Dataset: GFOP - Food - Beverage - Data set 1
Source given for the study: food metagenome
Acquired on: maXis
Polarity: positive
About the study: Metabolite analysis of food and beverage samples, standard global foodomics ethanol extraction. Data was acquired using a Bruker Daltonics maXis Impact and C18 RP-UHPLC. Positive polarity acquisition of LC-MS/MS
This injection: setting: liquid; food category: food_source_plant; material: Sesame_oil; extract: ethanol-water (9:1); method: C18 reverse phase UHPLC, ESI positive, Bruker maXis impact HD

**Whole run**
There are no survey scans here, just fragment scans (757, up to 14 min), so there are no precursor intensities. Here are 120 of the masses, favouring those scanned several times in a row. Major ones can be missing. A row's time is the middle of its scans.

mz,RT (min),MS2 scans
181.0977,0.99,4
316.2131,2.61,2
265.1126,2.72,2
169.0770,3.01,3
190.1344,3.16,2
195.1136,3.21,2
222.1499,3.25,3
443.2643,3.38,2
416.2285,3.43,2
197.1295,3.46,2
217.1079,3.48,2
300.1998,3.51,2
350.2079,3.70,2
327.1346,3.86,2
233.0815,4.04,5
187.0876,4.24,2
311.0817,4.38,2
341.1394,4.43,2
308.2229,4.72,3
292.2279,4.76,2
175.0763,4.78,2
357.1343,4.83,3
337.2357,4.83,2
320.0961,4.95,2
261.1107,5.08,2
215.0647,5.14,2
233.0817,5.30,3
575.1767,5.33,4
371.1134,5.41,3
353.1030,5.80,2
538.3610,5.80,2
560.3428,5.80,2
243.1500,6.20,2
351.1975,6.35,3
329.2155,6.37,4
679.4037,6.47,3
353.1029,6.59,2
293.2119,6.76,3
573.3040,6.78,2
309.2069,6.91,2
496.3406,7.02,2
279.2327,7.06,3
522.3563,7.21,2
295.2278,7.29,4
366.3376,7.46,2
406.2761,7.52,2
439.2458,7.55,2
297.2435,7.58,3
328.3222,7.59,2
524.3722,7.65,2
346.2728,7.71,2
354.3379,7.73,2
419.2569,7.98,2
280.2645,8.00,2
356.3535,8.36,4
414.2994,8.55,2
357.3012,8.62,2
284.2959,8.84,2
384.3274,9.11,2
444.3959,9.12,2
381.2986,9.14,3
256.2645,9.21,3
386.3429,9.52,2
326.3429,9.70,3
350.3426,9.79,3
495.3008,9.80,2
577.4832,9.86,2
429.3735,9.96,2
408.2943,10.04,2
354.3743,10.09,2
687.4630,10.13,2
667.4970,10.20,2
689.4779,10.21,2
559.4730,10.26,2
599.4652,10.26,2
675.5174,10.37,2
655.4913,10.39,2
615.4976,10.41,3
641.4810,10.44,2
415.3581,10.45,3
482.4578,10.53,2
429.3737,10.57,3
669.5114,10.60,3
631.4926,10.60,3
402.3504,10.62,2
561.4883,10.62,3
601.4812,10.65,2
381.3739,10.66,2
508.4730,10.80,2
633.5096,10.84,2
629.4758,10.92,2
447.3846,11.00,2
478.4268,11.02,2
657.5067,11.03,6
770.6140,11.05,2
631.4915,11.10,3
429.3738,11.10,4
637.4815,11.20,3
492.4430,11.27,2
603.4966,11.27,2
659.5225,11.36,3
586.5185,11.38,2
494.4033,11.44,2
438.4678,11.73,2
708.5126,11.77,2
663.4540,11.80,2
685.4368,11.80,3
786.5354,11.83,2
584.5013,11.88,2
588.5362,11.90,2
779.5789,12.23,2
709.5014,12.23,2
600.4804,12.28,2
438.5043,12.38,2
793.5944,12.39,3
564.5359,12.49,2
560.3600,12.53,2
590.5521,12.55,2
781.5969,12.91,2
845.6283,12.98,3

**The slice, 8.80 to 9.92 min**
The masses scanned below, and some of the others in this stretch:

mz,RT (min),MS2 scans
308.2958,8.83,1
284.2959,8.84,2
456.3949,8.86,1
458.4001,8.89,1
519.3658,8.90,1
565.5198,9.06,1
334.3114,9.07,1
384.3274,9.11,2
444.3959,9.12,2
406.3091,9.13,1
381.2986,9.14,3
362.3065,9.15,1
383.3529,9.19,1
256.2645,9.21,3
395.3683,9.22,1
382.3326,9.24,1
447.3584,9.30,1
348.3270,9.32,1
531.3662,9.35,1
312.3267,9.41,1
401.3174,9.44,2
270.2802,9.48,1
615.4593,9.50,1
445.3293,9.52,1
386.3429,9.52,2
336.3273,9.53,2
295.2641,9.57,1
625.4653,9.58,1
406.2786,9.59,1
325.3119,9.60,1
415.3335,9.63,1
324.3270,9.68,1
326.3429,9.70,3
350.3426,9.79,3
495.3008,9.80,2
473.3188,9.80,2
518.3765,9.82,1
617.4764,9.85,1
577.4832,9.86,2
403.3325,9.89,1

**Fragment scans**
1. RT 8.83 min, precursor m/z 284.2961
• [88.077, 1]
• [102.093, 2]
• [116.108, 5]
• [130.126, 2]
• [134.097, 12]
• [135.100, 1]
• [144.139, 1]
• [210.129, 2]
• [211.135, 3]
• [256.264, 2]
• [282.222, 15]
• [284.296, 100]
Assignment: Ion formula probably C18H38NO+.

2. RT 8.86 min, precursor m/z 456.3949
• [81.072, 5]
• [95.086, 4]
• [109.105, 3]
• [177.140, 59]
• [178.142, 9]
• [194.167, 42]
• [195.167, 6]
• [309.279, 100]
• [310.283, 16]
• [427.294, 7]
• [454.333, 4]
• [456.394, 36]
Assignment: Formula candidates: C29H50N3O+, score 0.41.

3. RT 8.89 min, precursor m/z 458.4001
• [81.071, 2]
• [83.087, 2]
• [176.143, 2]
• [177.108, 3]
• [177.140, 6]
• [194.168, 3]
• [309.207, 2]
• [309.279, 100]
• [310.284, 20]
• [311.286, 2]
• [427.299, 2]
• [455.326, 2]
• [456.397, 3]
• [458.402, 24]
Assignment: Ion formula probably C30H52NO2+.
Peaks: 309.279 C20H37O2+ (C10H15N lost)

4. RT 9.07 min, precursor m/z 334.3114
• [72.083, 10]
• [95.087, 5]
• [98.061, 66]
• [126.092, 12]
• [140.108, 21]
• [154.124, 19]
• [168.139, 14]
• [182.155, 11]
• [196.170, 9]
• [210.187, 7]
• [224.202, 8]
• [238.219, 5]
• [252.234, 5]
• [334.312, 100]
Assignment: Composition C22H40NO+; not identified further.
Peaks: 95.087 C7H11+; 98.061 C5H8NO+; 126.092 C7H12NO+; 140.108 C8H14NO+ (C14H26 lost); 154.124 C9H16NO+ (C13H24 lost); 168.139 C10H18NO+ (C12H22 lost); 182.155 C11H20NO+ (C11H20 lost); 196.170 C12H22NO+ (C10H18 lost); 210.187 C13H24NO+ (C9H16 lost); 224.202 C14H26NO+ (C8H14 lost); 238.219 C15H28NO+ (C7H12 lost); 252.234 C16H30NO+ (C6H10 lost); 334.312 precursor

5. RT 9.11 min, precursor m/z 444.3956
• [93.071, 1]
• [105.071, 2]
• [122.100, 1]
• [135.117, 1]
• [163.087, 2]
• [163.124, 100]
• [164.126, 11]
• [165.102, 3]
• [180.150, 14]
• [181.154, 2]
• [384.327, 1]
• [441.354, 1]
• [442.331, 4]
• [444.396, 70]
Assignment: Formula candidates: C28H50N3O+, score 0.80. The first would be C28H49N3O as [M+H]+. Under C28H50N3O+: fragments: 180.150 C10H18N3+, 163.124 C10H15N2+.

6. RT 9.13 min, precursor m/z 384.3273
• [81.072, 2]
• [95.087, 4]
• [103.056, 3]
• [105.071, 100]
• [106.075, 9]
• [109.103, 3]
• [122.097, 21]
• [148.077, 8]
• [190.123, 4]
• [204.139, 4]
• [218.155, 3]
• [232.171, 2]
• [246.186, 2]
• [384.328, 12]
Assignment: C26H42NO+; most likely C26H41NO as [M+H]+. No structure assigned. Class: Fatty Acyls.
Peaks: 95.087 C7H11+; 105.071 C8H9+; 122.097 C8H12N+; 148.077 C9H10NO+; 384.328 precursor

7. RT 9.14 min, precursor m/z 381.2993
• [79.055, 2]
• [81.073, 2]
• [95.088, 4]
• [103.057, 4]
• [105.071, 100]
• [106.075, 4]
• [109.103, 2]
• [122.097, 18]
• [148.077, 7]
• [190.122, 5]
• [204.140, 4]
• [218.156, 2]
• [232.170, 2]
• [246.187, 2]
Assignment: Likely the lipid MG 18:0 (C21H42O4, [M+Na]+). Another ion of the same compound would help confirm this.
Peaks: 105.071 C8H9+

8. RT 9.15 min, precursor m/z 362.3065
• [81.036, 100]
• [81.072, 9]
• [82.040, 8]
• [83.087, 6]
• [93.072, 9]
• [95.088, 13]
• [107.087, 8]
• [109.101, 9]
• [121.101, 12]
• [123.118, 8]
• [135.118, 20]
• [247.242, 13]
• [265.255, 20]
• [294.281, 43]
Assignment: Low-mass fragments fit 135.118 C10H15+, 123.118 C9H15+.

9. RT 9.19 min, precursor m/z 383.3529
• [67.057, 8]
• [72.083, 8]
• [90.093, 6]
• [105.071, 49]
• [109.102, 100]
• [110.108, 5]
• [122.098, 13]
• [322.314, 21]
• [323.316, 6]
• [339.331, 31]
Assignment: Ion formula probably C24H47O3+.
Peaks: 105.071 C8H9+; 109.102 C8H13+

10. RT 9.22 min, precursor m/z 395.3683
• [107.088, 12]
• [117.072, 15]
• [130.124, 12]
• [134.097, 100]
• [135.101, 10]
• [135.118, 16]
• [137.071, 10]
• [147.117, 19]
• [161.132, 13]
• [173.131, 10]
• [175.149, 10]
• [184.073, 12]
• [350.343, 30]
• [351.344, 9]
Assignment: Low-mass fragments fit 135.118 C10H15+.

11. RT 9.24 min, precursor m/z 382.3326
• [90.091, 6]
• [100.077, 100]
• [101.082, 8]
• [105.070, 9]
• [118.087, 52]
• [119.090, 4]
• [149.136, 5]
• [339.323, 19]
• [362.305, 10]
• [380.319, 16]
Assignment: Tentatively the lipid FA 18:1 amide of valine (C23H43NO3, [M+H]+).
Peaks: 100.077 C5H10NO+; 105.070 C8H9+; 118.087 C5H12NO2+

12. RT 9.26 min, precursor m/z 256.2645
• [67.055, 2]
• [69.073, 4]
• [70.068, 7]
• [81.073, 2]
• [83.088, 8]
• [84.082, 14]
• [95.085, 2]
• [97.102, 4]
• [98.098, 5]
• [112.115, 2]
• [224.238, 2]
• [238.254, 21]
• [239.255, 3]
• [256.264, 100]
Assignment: C16H34NO+; most likely C16H33NO as [M+H]+. No structure assigned.
Peaks: 67.055 C5H7+; 84.082 C5H10N+ (C11H24O lost); 95.085 C7H11+; 97.102 C7H13+ (C9H21NO lost); 98.098 C6H12N+ (C10H22O lost); 224.238 C15H30N+ (CH4O lost); 238.254 C16H32N+ (H2O lost); 256.264 precursor

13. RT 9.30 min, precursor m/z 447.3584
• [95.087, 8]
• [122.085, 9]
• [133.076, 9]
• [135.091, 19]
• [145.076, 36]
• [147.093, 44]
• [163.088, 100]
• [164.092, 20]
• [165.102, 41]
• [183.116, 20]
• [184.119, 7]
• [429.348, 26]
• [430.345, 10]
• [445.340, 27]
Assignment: Neutral losses: H2O to 429.348. Low-mass fragments fit 95.087 C7H11+.

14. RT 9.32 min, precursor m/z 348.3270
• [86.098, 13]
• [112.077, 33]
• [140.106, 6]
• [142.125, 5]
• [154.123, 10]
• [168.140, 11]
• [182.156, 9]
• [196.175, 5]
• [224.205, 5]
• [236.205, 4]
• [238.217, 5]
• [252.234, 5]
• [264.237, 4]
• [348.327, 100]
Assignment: Composition C23H42NO+; not identified further.
Peaks: 86.098 C5H12N+; 112.077 C6H10NO+; 154.123 C9H16NO+ (C14H26 lost); 168.140 C10H18NO+ (C13H24 lost); 182.156 C11H20NO+ (C12H22 lost); 238.217 C15H28NO+ (C8H14 lost); 252.234 C16H30NO+ (C7H12 lost); 348.327 precursor

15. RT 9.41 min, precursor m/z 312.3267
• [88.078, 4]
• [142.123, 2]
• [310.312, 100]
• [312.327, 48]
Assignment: Composition C20H42NO+; not identified further.

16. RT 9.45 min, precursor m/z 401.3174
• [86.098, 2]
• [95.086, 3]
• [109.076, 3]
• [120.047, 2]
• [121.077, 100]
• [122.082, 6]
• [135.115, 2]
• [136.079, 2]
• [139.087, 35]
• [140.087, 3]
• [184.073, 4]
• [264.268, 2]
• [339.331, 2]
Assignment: C25H41N2O2+; most likely C25H40N2O2 as [M+H]+. No structure assigned.
Peaks: 121.077 C7H9N2+; 139.087 C7H11N2O+
Structure candidates for C25H40N2O2 [M+H]+, most likely first: CCCCCC=CCC=CCCCCCCCC(=O)OCCc1nccnc1C (in silico), p=14%; something else, p=86%

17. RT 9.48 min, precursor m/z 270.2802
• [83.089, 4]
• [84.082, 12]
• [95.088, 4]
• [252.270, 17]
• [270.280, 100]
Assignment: C17H36NO+; most likely C17H35NO as [M+H]+. No structure assigned.
Peaks: 84.082 C5H10N+ (C12H26O lost); 252.270 C17H34N+ (H2O lost); 270.280 precursor

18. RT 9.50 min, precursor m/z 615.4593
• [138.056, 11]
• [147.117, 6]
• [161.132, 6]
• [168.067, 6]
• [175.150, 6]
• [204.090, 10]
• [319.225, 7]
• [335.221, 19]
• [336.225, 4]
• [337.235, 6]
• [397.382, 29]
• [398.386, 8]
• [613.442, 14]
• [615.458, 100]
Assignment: Low-mass fragments fit 147.117 C11H15+, 138.056 C7H8NO2+.

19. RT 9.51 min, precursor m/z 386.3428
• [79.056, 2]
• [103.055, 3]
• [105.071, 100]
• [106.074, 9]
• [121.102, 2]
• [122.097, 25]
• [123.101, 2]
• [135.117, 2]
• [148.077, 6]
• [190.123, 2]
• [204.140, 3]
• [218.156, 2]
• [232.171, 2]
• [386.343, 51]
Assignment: Composition C26H44NO+; not identified further.
Peaks: 105.071 C8H9+; 122.097 C8H12N+; 148.077 C9H10NO+; 386.343 precursor

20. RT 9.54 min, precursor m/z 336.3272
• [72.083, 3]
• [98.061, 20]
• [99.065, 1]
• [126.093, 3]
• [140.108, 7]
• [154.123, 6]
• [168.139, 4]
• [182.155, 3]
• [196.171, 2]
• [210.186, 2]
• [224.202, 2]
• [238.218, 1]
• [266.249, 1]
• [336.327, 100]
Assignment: Tentatively the lipid FA 18:1 amide of pyrrolidine (C22H41NO, [M+H]+).
Peaks: 98.061 C5H8NO+; 126.093 C7H12NO+; 140.108 C8H14NO+ (C14H28 lost); 154.123 C9H16NO+ (C13H26 lost); 168.139 C10H18NO+ (C12H24 lost); 182.155 C11H20NO+ (C11H22 lost); 196.171 C12H22NO+ (C10H20 lost); 210.186 C13H24NO+ (C9H18 lost); 224.202 C14H26NO+ (C8H16 lost); 238.218 C15H28NO+ (C7H14 lost); 266.249 C17H32NO+ (C5H10 lost); 336.327 precursor

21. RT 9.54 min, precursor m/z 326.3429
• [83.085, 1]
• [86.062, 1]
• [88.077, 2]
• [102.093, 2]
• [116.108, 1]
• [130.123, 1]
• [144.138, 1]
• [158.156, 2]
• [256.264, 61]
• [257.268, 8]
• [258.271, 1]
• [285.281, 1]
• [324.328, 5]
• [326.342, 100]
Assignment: C21H44NO+; most likely C21H43NO as [M+H]+. No structure assigned.
Peaks: 256.264 C16H34NO+ (C5H10 lost); 326.342 precursor
Structure candidates for C21H43NO [M+H]+, most likely first: amylamine-C16:0, CCCCCCCCCCCCCCCC(=O)NCCCCC, p=16%; N-(3-methylbutyl)hexadecanamide, CCCCCCCCCCCCCCCC(=O)NCCC(C)C, p=10%; CCCCCCCCCCCCCCCC(=O)NCC(C)CC (in silico), p=6%; something else, p=68%

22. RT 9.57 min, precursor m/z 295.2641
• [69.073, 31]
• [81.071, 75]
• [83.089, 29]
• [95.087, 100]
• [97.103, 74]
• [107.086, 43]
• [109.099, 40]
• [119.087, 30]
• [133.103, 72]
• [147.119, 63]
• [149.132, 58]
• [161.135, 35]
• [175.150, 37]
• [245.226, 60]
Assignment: Composition C19H35O2+; not identified further. This scan alone may not settle the call.

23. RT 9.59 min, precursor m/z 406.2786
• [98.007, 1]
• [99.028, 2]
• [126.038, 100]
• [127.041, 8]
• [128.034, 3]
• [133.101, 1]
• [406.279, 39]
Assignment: Formula candidates: C24H40NO2S+, score 0.64. The first would be C24H39NO2S as [M+H]+.

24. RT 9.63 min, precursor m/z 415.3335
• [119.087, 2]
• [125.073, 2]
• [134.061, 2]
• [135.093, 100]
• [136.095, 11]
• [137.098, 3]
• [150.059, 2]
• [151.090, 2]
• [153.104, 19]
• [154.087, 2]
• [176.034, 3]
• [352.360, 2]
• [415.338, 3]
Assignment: Ion formula probably C26H43N2O2+.
Peaks: 135.093 C8H11N2+; 153.104 C8H13N2O+; 415.338 precursor

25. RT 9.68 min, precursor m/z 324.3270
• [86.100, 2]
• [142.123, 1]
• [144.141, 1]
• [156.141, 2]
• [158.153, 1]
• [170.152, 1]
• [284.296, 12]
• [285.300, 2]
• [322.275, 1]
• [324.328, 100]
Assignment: Ion formula probably C21H42NO+. This scan alone may not settle the call.
Peaks: 142.123 C8H16NO+ (C13H26 lost); 284.296 C18H38NO+ (C3H4 lost); 324.328 precursor

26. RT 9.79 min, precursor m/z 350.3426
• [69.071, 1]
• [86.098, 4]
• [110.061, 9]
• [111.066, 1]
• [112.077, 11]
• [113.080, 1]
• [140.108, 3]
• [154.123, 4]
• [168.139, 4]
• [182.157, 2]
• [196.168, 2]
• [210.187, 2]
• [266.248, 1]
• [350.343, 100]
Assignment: Tentatively the lipid FA 18:1 amide of piperidine (C23H43NO, [M+H]+).
Peaks: 69.071 C5H9+; 86.098 C5H12N+; 110.061 C6H8NO+; 112.077 C6H10NO+; 140.108 C8H14NO+; 154.123 C9H16NO+ (C14H28 lost); 168.139 C10H18NO+ (C13H26 lost); 210.187 C13H24NO+ (C10H20 lost); 350.343 precursor

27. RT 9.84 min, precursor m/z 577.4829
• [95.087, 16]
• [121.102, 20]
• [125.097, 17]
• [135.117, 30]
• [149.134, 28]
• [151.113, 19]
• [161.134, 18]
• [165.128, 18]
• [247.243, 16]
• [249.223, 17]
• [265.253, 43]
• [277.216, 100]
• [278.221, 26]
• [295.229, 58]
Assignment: Ion formula probably C36H65O5+.
Peaks: 95.087 C7H11+; 121.102 C9H13+; 125.097 C8H13O+; 135.117 C10H15+; 149.134 C11H17+; 151.113 C10H15O+; 161.134 C12H17+; 165.128 C11H17O+; 247.243 C18H31+; 249.223 C17H29O+; 265.253 C18H33O+; 277.216 C18H29O2+; 295.229 C18H31O3+

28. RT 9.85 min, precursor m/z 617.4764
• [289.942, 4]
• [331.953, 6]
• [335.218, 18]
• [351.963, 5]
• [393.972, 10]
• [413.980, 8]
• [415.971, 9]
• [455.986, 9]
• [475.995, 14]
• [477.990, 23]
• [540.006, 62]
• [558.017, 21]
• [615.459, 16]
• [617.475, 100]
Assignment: Ion formula probably C36H66NaO6+. This scan alone may not settle the call.

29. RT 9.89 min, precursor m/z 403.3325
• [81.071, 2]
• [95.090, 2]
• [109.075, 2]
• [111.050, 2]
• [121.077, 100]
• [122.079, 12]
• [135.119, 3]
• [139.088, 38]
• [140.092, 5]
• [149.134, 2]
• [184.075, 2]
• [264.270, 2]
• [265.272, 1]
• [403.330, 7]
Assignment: C25H43N2O2+; most likely C25H42N2O2 as [M+H]+. No structure assigned.
Peaks: 121.077 C7H9N2+; 139.088 C7H11N2O+; 403.330 precursor

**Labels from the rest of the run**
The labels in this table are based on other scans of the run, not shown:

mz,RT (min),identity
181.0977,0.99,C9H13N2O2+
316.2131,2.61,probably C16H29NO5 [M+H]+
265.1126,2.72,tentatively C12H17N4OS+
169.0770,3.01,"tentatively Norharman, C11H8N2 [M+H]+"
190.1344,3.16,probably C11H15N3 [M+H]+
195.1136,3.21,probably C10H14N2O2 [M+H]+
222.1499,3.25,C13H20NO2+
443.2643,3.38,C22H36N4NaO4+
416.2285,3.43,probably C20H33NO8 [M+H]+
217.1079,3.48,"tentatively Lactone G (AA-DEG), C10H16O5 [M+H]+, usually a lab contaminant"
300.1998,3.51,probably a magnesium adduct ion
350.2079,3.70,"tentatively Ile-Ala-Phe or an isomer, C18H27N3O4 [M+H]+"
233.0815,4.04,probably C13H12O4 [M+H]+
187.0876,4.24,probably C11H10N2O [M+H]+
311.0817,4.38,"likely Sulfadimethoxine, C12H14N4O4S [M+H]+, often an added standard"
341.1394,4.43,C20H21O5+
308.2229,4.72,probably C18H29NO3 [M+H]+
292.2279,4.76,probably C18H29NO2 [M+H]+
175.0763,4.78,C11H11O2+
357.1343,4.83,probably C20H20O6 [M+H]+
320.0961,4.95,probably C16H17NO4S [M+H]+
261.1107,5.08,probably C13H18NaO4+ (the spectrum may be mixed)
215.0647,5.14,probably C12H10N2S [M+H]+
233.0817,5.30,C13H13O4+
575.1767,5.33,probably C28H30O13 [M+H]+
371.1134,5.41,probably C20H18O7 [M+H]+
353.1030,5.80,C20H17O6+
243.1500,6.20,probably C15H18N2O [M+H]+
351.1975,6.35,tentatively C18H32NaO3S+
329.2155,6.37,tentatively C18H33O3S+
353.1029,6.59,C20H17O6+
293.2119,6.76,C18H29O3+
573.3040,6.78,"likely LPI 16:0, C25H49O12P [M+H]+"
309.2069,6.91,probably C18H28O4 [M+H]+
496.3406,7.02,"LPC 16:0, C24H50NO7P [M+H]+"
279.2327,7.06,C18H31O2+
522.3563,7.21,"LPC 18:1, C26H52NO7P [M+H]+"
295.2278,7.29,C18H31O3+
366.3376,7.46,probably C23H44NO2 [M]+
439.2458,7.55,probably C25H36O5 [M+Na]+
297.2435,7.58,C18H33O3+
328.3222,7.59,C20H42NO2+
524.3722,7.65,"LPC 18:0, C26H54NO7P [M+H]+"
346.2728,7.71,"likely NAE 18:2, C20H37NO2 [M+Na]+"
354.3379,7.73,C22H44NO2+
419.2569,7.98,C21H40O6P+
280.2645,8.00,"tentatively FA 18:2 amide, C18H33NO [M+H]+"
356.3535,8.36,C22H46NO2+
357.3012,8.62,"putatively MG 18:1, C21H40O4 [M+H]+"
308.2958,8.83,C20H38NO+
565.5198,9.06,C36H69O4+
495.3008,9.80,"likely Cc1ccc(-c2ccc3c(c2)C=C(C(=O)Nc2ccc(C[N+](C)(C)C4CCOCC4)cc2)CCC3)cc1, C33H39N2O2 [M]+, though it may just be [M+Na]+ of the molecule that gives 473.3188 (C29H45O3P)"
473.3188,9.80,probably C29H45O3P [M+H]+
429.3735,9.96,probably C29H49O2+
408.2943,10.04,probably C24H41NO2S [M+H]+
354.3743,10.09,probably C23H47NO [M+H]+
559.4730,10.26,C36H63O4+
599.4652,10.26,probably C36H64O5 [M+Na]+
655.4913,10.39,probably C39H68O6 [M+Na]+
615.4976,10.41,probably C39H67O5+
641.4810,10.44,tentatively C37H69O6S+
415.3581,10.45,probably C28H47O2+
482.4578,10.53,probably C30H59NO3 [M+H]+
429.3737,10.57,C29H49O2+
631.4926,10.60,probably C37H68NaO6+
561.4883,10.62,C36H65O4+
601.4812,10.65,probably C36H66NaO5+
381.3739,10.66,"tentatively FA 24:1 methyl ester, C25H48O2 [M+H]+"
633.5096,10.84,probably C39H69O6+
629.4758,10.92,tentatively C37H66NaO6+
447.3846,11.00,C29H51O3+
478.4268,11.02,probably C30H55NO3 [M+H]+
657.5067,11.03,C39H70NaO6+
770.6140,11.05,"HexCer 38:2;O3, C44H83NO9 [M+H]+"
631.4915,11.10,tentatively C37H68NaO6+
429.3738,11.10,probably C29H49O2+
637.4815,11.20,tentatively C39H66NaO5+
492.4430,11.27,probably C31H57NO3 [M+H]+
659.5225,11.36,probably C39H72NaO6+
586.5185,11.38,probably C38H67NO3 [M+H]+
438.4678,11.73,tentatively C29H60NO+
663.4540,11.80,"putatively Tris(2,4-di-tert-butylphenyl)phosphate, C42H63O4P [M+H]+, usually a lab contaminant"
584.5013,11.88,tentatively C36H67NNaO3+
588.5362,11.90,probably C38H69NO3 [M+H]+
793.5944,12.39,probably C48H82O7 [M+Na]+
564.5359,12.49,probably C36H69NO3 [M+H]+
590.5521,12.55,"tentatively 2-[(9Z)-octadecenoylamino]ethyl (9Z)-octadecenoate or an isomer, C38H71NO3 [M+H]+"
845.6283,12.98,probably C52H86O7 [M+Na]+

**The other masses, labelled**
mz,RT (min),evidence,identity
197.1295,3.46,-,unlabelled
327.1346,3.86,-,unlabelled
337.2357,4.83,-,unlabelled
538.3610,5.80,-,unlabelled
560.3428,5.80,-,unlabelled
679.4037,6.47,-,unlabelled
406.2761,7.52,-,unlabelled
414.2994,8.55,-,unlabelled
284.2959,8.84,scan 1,tentatively C18H38NO+
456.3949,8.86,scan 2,unlabelled
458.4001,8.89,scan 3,tentatively C30H52NO2+
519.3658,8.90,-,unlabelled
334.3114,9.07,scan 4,C22H40NO+
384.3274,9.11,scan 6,probably C26H41NO [M+H]+
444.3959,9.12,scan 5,unlabelled
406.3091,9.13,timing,probably [M+Na]+ of the molecule that gives 384.3274 (C26H41NO)
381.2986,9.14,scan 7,"likely MG 18:0, C21H42O4 [M+Na]+"
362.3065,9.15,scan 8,unlabelled
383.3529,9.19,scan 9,tentatively C24H47O3+
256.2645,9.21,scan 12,probably C16H33NO [M+H]+
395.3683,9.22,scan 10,unlabelled
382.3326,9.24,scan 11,"tentatively FA 18:1 amide of valine, C23H43NO3 [M+H]+"
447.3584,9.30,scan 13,unlabelled
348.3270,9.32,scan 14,C23H42NO+
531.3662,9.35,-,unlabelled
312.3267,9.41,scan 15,probably C20H42NO+
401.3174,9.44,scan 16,probably C25H40N2O2 [M+H]+
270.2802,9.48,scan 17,probably C17H35NO [M+H]+
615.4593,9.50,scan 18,unlabelled
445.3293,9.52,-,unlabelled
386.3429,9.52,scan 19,C26H44NO+
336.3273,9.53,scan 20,"tentatively FA 18:1 amide of pyrrolidine, C22H41NO [M+H]+, usually a lab contaminant"
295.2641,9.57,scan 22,probably C19H35O2+
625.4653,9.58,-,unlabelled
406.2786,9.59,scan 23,unlabelled
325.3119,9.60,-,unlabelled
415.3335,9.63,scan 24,tentatively C26H43N2O2+
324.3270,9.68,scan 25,tentatively C21H42NO+
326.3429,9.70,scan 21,probably C21H43NO [M+H]+
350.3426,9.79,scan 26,"tentatively FA 18:1 amide of piperidine, C23H43NO [M+H]+"
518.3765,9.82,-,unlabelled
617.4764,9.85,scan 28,tentatively C36H66NaO6+
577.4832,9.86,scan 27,tentatively C36H65O5+
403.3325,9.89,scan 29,probably C25H42N2O2 [M+H]+
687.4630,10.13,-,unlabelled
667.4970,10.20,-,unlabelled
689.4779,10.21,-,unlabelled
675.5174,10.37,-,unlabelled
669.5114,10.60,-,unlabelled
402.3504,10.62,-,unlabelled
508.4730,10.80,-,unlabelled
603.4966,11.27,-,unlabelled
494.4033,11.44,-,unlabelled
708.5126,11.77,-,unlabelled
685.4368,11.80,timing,"probably [M+Na]+ of the molecule that gives 663.4540 (putatively Tris(2,4-di-tert-butylphenyl)phosphate), usually a lab contaminant"
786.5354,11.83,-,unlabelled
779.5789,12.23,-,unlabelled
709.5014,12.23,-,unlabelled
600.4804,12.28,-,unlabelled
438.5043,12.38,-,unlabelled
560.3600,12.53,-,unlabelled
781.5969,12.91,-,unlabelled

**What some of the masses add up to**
- At 9.11 min, 2 masses probably come from one molecule, C26H41NO: 384.3274 [M+H]+ and 406.3091 [M+Na]+.
- At 11.80 min, 2 masses probably come from one molecule, putatively Tris(2,4-di-tert-butylphenyl)phosphate (C42H63O4P), usually a lab contaminant: 663.4540 [M+H]+ and 685.4368 [M+Na]+.